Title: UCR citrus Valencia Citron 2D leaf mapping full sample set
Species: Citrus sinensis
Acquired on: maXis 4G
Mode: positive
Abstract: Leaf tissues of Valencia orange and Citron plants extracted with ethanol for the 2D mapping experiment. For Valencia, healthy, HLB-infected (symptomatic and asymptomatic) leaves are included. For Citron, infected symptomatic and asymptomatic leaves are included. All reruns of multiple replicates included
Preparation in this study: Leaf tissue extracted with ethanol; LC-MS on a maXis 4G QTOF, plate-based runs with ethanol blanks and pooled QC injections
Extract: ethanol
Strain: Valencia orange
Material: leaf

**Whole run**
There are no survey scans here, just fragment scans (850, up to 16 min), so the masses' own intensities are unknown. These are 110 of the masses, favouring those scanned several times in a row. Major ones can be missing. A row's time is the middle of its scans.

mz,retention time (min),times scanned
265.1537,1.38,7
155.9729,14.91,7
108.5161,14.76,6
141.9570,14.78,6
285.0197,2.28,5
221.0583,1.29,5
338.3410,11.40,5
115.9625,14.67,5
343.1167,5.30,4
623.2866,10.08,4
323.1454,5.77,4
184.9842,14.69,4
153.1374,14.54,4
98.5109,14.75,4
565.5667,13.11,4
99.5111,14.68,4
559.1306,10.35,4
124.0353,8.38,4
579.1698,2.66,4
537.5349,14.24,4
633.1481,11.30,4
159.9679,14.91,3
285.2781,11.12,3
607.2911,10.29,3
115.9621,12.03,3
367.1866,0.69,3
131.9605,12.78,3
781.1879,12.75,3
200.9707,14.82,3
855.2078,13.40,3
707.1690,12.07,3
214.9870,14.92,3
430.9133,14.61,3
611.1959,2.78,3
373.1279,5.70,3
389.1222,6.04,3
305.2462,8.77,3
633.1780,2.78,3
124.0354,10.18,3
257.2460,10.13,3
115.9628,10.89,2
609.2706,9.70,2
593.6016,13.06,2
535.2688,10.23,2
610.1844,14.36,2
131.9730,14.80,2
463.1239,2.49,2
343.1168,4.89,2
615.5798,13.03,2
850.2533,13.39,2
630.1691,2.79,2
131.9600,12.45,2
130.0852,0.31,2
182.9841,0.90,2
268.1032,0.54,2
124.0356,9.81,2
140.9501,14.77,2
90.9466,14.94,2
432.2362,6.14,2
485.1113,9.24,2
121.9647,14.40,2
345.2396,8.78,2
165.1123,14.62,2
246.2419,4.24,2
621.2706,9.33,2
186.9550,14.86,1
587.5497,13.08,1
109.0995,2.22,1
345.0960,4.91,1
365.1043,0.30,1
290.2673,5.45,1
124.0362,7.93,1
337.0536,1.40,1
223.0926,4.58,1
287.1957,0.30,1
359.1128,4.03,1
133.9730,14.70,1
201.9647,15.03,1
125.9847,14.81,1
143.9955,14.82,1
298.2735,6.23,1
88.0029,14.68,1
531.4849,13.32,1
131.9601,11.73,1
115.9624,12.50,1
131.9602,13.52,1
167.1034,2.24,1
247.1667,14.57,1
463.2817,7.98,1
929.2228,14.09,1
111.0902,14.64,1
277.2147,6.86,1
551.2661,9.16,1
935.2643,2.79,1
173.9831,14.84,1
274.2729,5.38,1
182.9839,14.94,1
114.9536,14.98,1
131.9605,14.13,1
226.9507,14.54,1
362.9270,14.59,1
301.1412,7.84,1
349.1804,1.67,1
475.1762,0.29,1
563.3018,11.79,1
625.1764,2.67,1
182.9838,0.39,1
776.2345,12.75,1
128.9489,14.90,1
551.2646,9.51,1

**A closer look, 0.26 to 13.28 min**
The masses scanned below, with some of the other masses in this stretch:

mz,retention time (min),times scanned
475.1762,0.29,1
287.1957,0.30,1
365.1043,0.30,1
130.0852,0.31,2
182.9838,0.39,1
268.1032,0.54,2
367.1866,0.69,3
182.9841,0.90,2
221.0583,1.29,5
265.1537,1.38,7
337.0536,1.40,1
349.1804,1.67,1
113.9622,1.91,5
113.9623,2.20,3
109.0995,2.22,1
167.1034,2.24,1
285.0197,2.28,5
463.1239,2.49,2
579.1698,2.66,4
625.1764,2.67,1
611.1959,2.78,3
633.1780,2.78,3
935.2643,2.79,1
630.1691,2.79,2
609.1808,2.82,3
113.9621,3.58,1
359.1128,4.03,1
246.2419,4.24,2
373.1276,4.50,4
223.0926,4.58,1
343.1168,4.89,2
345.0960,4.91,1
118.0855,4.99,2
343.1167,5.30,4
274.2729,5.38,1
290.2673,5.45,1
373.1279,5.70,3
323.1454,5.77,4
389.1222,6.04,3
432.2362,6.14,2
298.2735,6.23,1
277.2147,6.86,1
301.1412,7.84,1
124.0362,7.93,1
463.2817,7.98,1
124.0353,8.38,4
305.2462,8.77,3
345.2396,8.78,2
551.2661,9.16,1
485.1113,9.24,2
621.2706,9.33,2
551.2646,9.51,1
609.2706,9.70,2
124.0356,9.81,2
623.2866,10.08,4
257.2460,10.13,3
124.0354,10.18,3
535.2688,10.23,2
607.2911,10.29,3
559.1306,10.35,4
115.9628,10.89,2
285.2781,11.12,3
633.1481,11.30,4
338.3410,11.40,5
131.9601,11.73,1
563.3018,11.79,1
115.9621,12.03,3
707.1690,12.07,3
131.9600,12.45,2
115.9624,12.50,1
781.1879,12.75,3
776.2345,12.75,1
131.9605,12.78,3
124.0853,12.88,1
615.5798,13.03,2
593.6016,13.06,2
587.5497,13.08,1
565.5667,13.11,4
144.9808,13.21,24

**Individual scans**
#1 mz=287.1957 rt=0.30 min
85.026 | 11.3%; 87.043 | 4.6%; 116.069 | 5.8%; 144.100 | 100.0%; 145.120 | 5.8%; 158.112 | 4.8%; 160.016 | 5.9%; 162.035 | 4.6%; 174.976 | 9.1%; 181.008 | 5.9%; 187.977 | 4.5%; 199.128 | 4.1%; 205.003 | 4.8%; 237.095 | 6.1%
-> Ion formula probably C14H27N2O4+.
Peak formulas, by exact mass: m/z 87.043 C4H7O2+; m/z 116.069 C5H10NO2+; m/z 144.100 C7H14NO2+

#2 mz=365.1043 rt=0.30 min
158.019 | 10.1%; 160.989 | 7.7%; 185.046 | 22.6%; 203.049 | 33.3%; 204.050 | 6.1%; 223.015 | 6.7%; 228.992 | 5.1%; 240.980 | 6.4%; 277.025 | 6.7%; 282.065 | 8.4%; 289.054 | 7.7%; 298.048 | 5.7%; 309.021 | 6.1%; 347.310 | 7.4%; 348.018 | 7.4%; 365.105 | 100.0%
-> Ion C12H22NaO11+, likely [M+Na]+ of C12H22O11; structure open.

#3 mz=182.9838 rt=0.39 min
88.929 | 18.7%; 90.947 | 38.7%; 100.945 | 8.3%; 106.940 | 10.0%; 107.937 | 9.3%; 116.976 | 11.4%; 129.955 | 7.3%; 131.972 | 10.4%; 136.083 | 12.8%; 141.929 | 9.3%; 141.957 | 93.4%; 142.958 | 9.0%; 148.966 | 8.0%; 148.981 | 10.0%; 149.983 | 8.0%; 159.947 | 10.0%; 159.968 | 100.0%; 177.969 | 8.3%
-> Reads as inorganic or metal-containing ion.

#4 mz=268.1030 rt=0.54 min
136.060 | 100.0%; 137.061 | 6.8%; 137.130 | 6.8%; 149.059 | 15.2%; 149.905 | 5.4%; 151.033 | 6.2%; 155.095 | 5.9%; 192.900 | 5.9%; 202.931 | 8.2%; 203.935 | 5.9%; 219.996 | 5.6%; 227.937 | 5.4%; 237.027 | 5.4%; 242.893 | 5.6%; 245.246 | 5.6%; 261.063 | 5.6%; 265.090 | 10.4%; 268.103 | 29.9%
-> Ion formula probably C10H14N5O4+.
Structure candidates for C10H13N5O4 [M+H]+, most likely first: Adenosine, Nc1ncnc2c1ncn2C1OC(CO)C(O)C1O 0.26; other 0.74

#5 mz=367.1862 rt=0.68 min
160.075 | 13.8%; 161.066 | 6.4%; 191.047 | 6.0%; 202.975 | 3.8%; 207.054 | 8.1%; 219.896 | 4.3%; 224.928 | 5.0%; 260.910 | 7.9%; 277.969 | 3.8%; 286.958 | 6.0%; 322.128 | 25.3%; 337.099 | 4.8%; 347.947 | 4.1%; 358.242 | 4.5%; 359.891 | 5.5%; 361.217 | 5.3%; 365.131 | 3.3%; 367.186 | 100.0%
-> The ion is C18H27N2O6+. This scan alone may not settle the call.

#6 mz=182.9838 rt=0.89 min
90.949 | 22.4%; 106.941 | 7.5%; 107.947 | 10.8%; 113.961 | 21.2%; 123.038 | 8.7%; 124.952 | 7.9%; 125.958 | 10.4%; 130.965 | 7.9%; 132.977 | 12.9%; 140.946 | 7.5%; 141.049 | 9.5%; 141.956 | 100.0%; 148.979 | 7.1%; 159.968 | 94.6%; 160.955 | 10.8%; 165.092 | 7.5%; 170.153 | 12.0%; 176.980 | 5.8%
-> Reads as inorganic or metal-containing ion.

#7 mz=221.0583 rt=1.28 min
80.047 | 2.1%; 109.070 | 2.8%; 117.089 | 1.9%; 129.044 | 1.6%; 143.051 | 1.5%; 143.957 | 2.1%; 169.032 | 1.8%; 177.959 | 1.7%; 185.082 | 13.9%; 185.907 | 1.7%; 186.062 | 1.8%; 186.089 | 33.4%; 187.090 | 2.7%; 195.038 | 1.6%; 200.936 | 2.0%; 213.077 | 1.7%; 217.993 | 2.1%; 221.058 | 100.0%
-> Ion formula probably C10H10ClN4+.
Peak formulas, by exact mass: m/z 129.044 C8H5N2+; m/z 185.082 C10H9N4+; m/z 221.058 C10H10ClN4+ (precursor)

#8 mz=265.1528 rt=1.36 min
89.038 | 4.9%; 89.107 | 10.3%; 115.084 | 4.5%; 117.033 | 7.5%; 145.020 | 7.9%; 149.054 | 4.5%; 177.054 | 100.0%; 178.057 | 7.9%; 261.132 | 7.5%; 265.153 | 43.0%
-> Tentatively Feruloylputrescine, COc1cc(C=CC(=O)NCCCCN)ccc1O or a related isomer (C14H20N2O3, [M+H]+). This scan alone may not settle the call.
Structure candidates for C14H20N2O3 [M+H]+, most likely first: Feruloylputrescine, COc1cc(C=CC(=O)NCCCCN)ccc1O 0.39; COc1ccc(C=CC(=O)NCCCCN)cc1O 0.08; other 0.53
Peak formulas, by exact mass: m/z 89.038 C7H5+; m/z 89.107 C4H13N2+; m/z 117.033 C8H5O+; m/z 177.054 C10H9O3+; m/z 265.153 C14H21N2O3+ (precursor)

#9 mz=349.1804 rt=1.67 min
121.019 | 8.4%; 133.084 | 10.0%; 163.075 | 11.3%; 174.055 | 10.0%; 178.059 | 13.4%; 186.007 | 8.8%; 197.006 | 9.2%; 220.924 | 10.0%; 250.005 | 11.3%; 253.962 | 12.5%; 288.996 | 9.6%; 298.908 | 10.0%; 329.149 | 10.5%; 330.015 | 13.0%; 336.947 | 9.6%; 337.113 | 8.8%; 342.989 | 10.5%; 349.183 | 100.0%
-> Ion formula probably C14H30NaO8+. Another ion of the same compound would help confirm this.

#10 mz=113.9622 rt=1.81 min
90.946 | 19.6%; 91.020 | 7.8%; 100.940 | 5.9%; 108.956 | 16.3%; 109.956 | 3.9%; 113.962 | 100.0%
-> Reads as inorganic or metal-containing ion. This scan alone may not settle the call.

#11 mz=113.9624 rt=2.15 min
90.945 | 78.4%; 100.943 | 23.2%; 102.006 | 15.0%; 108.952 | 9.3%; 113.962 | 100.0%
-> Reads as iron adduct ion (FeC2H4NO+). This scan alone may not settle the call.

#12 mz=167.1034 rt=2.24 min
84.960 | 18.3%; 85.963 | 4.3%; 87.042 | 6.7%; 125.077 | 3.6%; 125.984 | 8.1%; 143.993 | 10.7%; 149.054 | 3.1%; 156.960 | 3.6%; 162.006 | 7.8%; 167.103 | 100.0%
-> Ion formula probably C6H11N6+. This scan alone may not settle the call.

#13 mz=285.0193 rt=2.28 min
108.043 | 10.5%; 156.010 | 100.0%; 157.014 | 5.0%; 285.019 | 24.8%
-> Likely Sulfachloropyridazine, Nc1ccc(S(=O)(=O)Nc2ccc(Cl)nn2)cc1 (C10H9ClN4O2S, [M+H]+). Likely class: Benzene and substituted derivatives.
Structure candidates for C10H9ClN4O2S [M+H]+, most likely first: Sulfachloropyridazine, Nc1ccc(S(=O)(=O)Nc2ccc(Cl)nn2)cc1 0.88; Sulfaclozine, Nc1ccc(S(=O)(=O)Nc2cncc(Cl)n2)cc1 0.04; other 0.08
Peak formulas, by exact mass: m/z 108.043 C6H6NO+; m/z 156.010 C6H6NO2S+ from *S(=O)(=O)c1ccc(N)cc1; m/z 285.019 C10H10ClN4O2S+ (precursor)

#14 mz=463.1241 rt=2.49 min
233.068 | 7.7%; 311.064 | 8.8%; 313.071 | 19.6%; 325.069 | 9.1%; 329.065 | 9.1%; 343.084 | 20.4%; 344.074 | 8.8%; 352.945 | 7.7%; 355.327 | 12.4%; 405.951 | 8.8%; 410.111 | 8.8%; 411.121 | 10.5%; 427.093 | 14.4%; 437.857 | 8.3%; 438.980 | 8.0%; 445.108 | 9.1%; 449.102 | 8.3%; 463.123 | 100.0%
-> Ion formula probably C22H23O11+.

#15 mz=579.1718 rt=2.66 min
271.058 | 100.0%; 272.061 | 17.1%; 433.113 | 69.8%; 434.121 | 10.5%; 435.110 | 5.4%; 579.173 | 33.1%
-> Tentatively Isorhoifolin, CC1OC(OCC2OC(Oc3cc(O)c4c(=O)cc(-c5ccc(O)cc5)oc4c3)C(O)C(O)C2O)C(O)C(O)C1O or a related isomer (C27H30O14, [M+H]+).
Peak formulas, by exact mass: m/z 271.058 C15H11O5+; m/z 433.113 C21H21O10+; m/z 579.173 C27H31O14+ (precursor)

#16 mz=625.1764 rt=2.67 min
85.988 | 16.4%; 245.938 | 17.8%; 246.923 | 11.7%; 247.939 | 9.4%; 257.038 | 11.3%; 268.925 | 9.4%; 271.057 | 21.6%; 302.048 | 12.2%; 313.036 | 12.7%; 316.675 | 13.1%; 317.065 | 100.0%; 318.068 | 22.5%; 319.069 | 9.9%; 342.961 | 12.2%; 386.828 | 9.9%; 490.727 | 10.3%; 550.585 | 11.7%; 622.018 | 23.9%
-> The ion is C28H33O16+.

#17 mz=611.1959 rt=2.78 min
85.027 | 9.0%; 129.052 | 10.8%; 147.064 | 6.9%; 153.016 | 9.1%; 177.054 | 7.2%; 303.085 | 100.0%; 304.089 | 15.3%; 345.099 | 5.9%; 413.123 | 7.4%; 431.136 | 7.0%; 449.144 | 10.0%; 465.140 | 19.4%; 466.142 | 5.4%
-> [M+H]+, C28H34O15, C1(O)C(C)OC(OCC2OC(Oc3cc(O)c4c(c3)OC(c3ccc(OC)c(O)c3)CC4=O)C(O)C(O)C2O)C(O)C1O, Hesperidin [level 2] Could also be Neohesperidin (COc1ccc(C2CC(=O)c3c(O)cc(OC4OC(CO)C(O)C(O)C4OC4OC(C)C(O)C(O)C4O)cc3O2)cc1O). (Flavonoids).
Peak formulas, by exact mass: m/z 147.064 C6H11O4+; m/z 153.016 C7H5O4+; m/z 177.054 C10H9O3+; m/z 303.085 C16H15O6+; m/z 413.123 C22H21O8+; m/z 431.136 C15H27O14+; m/z 449.144 C22H25O10+; m/z 465.140 C22H25O11+

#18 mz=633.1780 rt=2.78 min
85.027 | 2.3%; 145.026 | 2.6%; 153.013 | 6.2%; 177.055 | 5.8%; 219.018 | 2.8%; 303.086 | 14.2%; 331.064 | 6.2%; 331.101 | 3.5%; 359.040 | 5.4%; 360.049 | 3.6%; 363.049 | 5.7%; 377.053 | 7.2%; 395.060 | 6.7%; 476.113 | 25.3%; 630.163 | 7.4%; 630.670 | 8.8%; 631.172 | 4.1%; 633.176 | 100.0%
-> Elutes with scan 17, and the two masses fit one molecule, C28H34O15, as [M+H]+ there and [M+Na]+ here. The ion is then C28H34NaO15+.
Structure candidates for C28H34O15 [M+Na]+, most likely first: Hesperidin, COc1ccc(C2CC(=O)c3c(O)cc(OC4OC(COC5OC(C)C(O)C(O)C5O)C(O)C(O)C4O)cc3O2)cc1O 0.10; COc1cc(O)cc(C2CC(=O)c3c(O)cc(OC4OC(CO)C(O)C(O)C4OC4OC(C)C(O)C(O)C4O)cc3O2)c1 0.05; COc1ccc(C2CC(=O)c3c(O)cc(OC4OC(CO)C(OC5OC(C)C(O)C(O)C5O)C(O)C4O)cc3O2)cc1O 0.05; COc1ccc(C2CC(=O)c3c(O)cc(OC4OCC(O)(COC5OC(C)C(O)C(O)C5O)C(O)C4O)cc3O2)cc1O 0.05; COc1ccc(C2Oc3cc(O)cc(O)c3C=C2OC2OC(COC3OC(C)C(O)C(O)C3O)C(O)C(O)C2O)cc1O 0.05; other 0.70
Peak formulas, by exact mass: m/z 85.027 C4H5O2+; m/z 145.026 C7H6NaO2+; m/z 177.055 C10H9O3+; m/z 303.086 C16H15O6+; m/z 363.049 C18H12NaO7+

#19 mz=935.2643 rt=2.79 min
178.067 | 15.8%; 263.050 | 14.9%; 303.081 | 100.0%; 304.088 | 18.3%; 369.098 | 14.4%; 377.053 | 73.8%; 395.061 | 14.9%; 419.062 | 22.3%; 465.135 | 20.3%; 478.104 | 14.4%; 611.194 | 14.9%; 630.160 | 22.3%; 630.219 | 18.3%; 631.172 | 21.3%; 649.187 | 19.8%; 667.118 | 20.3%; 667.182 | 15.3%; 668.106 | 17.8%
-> Ion formula probably C39H51O26+.
Peak formulas, by exact mass: m/z 369.098 C20H17O7+; m/z 377.053 C10H17O15+; m/z 395.061 C17H15O11+; m/z 611.194 C28H35O15+; m/z 631.172 C23H35O20+; m/z 667.182 C30H35O17+

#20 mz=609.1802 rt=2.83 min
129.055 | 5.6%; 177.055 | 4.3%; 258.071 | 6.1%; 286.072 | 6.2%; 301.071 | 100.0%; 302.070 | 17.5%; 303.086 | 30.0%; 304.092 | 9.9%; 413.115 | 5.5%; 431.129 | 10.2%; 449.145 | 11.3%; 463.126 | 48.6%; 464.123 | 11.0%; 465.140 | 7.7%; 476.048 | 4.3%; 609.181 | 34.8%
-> Tentatively Diosmin, COc1ccc(-c2cc(=O)c3c(O)cc(OC4OC(COC5OC(C)C(O)C(O)C5O)C(O)C(O)C4O)cc3o2)cc1O or a related isomer (C28H32O15, [M+H]+).
Peak formulas, by exact mass: m/z 129.055 C6H9O3+; m/z 177.055 C10H9O3+; m/z 301.071 C16H13O6+; m/z 303.086 C16H15O6+; m/z 431.129 C22H23O9+; m/z 449.145 C22H25O10+; m/z 463.126 C22H23O11+; m/z 465.140 C22H25O11+; m/z 609.181 C28H33O15+ (precursor)

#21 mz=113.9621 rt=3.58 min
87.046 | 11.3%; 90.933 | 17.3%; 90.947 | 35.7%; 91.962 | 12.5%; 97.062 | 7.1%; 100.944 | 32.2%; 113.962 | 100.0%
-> Reads as inorganic or metal-containing ion. This scan alone may not settle the call.

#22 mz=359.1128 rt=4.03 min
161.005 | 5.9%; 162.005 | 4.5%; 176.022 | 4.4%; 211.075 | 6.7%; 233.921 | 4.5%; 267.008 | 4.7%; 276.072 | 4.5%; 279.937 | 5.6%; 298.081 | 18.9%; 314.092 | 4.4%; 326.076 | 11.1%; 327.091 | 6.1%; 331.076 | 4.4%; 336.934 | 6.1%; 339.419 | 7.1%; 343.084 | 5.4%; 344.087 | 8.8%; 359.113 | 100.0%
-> The ion is C19H19O7+. This scan alone may not settle the call.

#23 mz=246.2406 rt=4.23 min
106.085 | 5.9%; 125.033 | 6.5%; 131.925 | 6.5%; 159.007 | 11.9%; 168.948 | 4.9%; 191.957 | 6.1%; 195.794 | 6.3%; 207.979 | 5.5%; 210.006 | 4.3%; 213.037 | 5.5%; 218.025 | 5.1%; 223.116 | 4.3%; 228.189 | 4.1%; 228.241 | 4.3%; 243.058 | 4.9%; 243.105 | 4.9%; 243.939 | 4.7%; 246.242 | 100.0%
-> Ion formula probably C14H32NO2+. This scan alone may not settle the call.

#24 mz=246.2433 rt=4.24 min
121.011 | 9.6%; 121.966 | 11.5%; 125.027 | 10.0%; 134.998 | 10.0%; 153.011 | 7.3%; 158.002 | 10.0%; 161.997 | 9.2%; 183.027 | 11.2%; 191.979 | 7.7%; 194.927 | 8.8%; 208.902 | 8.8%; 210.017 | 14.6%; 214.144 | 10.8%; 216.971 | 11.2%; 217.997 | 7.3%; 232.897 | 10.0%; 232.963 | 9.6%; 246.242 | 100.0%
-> The ion is C14H32NO2+. This scan alone may not settle the call.

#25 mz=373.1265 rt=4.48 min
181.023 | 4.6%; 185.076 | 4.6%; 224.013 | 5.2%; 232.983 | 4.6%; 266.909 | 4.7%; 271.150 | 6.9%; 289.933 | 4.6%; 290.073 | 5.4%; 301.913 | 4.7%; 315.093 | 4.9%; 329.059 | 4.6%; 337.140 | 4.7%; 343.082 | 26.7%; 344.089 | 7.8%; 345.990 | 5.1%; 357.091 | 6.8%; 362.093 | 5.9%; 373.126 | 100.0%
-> The ion is C20H21O7+. This scan alone may not settle the call.

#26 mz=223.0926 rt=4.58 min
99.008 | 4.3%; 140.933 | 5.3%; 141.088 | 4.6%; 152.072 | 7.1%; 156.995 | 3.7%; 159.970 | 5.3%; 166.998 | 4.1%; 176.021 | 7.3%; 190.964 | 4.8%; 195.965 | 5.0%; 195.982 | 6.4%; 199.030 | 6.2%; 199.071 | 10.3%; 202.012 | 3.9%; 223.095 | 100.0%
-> Ion formula probably C10H16NaO4+. Another ion of the same compound would help confirm this.

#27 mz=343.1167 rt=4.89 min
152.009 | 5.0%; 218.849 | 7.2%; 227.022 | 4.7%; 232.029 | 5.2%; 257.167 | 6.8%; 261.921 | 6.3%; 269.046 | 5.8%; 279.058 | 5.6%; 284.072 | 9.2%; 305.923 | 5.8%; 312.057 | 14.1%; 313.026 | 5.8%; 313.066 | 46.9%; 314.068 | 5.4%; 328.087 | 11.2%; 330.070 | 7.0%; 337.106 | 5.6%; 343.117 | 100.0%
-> The ion is C19H19O6+. This scan alone may not settle the call.

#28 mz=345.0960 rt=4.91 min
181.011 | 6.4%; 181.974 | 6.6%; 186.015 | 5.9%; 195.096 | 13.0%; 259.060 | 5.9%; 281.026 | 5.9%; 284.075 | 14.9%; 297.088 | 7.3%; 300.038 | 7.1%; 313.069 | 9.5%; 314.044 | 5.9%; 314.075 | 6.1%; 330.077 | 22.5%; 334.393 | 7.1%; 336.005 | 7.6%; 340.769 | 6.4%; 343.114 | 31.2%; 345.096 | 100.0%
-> Ion C18H17O7+, likely [M+H]+ of C18H16O7; structure open.

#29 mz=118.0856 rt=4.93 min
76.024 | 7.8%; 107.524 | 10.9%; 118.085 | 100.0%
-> The ion is C5H12NO2+. This scan alone may not settle the call.

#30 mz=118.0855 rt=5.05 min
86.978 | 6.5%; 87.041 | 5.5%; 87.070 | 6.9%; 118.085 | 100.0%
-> The ion is C5H12NO2+. This scan alone may not settle the call.

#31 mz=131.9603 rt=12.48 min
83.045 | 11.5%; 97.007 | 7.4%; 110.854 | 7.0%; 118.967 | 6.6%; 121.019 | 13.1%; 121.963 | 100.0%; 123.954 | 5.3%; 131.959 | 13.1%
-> Reads as inorganic or metal-containing ion.

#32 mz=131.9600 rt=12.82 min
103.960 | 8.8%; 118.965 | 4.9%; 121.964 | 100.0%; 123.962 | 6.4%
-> Reads as inorganic or metal-containing ion. This scan alone may not settle the call.

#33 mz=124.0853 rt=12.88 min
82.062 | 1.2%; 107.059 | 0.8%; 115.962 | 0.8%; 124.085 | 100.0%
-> The ion is C4H11N3Na+. This scan alone may not settle the call.

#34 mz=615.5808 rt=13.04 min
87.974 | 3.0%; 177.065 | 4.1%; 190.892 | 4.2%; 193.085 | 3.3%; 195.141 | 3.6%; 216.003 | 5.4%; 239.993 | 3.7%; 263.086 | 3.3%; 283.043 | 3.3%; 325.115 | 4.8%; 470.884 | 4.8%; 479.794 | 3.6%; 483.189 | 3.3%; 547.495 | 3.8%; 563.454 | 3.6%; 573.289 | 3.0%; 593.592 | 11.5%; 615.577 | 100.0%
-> Ion formula probably C38H76N2NaO2+. Another ion of the same compound would help confirm this.

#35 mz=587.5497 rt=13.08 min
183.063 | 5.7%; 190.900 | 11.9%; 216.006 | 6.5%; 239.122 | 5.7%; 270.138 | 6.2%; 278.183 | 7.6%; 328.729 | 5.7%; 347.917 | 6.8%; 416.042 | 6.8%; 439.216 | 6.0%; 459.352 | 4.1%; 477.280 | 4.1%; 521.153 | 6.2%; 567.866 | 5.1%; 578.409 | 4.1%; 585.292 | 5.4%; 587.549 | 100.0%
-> The ion is C36H72N2NaO2+. Another ion of the same compound would help confirm this.

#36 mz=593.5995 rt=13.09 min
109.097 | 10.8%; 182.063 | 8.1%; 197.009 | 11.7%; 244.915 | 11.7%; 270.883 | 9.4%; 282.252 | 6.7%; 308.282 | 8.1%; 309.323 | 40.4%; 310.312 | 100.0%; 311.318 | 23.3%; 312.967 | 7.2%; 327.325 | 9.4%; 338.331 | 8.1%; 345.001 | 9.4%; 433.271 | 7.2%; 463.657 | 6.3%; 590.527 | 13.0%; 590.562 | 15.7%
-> Ion formula probably C38H77N2O2+.

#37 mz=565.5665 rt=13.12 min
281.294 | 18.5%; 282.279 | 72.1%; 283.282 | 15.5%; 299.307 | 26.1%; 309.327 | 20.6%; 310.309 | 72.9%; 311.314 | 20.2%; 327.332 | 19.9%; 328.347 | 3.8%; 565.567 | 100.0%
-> [M+H]+ of C36H72N2O2; probably N-[2-(hexadecanoylamino)ethyl]octadecanamide, CCCCCCCCCCCCCCCCCC(=O)NCCNC(=O)CCCCCCCCCCCCCCC or a near isomer. Likely class: Fatty Acyls.
Peak formulas, by exact mass: m/z 281.294 C18H37N2+; m/z 282.279 C18H36NO+; m/z 299.307 C18H39N2O+; m/z 309.327 C20H41N2+; m/z 310.309 C20H40NO+; m/z 565.567 C36H73N2O2+ (precursor)

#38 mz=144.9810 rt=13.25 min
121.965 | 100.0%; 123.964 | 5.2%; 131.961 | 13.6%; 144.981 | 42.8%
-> Reads as inorganic or metal-containing ion.

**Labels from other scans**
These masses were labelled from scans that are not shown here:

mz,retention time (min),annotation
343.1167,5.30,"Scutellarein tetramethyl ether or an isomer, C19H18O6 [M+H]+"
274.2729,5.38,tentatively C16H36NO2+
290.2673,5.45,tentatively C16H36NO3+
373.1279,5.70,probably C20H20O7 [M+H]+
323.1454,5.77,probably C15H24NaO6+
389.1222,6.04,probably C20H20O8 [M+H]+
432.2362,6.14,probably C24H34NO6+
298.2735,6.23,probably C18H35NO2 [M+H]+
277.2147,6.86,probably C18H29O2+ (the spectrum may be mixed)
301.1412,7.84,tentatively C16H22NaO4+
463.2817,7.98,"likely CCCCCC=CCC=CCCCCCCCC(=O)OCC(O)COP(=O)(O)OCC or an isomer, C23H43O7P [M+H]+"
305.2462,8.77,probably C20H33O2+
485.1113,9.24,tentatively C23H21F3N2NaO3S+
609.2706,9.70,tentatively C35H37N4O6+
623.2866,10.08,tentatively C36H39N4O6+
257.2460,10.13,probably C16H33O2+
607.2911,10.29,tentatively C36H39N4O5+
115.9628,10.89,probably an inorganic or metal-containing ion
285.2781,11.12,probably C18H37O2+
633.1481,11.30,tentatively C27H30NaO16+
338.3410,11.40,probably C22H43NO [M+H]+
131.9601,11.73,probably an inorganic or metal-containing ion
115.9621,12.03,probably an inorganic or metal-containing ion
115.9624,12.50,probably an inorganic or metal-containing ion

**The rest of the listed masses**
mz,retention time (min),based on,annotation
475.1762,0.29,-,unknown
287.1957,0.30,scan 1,tentatively C14H27N2O4+
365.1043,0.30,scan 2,probably C12H22O11 [M+Na]+
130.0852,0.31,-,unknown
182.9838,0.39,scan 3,probably an inorganic or metal-containing ion
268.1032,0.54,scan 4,tentatively C10H14N5O4+
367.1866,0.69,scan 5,probably C18H27N2O6+
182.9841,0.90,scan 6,probably an inorganic or metal-containing ion
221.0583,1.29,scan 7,tentatively C10H10ClN4+
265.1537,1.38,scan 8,"tentatively Feruloylputrescine or an isomer, C14H20N2O3 [M+H]+"
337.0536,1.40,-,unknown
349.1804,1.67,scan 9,tentatively C14H30NaO8+
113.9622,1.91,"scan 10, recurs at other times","probably an inorganic or metal-containing ion (perhaps background, or a peak's tail)"
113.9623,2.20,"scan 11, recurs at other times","probably an iron adduct ion (perhaps background, or a peak's tail)"
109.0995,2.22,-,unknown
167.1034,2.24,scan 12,tentatively C6H11N6+
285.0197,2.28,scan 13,"likely Sulfachloropyridazine, C10H9ClN4O2S [M+H]+, often an added standard"
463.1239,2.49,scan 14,tentatively C22H23O11+
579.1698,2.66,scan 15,"tentatively Isorhoifolin or an isomer, C27H30O14 [M+H]+"
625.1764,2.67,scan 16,probably C28H33O16+
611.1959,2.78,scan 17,"putatively Hesperidin or an isomer, C28H34O15 [M+H]+"
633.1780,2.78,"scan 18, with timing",probably [M+Na]+ of the molecule that gives 611.1959 (putatively Hesperidin or an isomer)
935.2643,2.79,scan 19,tentatively C39H51O26+
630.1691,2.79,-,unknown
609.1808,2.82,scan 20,"tentatively Diosmin or an isomer, C28H32O15 [M+H]+"
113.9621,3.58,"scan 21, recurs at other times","probably an inorganic or metal-containing ion (perhaps background, or a peak's tail)"
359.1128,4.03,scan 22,probably C19H19O7+
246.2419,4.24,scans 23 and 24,tentatively C14H32NO2+
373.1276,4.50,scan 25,probably C20H21O7+
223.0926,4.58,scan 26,tentatively C10H16NaO4+
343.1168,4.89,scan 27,probably C19H19O6+
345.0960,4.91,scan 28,probably C18H16O7 [M+H]+
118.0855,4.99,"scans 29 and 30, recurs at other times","probably C5H12NO2+ (perhaps background, or a peak's tail)"
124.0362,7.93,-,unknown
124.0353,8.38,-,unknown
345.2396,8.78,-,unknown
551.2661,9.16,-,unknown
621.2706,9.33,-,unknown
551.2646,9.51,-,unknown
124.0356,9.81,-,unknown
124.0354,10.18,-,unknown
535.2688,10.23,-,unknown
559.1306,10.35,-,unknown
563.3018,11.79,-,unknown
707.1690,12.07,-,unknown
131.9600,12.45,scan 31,probably an inorganic or metal-containing ion
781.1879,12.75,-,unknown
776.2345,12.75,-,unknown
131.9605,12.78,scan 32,probably an inorganic or metal-containing ion
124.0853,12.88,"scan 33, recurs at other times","probably C4H11N3Na+ (perhaps background, or a peak's tail)"
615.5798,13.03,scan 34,tentatively C38H76N2NaO2+
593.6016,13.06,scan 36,tentatively C38H77N2O2+
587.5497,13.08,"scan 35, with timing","probably [M+Na]+ of the molecule that gives 565.5667 (likely N-[2-(hexadecanoylamino)ethyl]octadecanamide or an isomer), usually a lab contaminant"
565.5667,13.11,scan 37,"likely N-[2-(hexadecanoylamino)ethyl]octadecanamide or an isomer, C36H72N2O2 [M+H]+, usually a lab contaminant"
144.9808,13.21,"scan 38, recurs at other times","probably an inorganic or metal-containing ion (perhaps background, or a peak's tail)"

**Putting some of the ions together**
- At 2.78 min, 2 masses probably come from one molecule, putatively Hesperidin or an isomer (C28H34O15): 611.1959 [M+H]+ and 633.1780 [M+Na]+.
- At 13.11 min, 2 masses probably come from one molecule, likely N-[2-(hexadecanoylamino)ethyl]octadecanamide or an isomer (C36H72N2O2), usually a lab contaminant: 565.5667 [M+H]+ and 587.5497 [M+Na]+.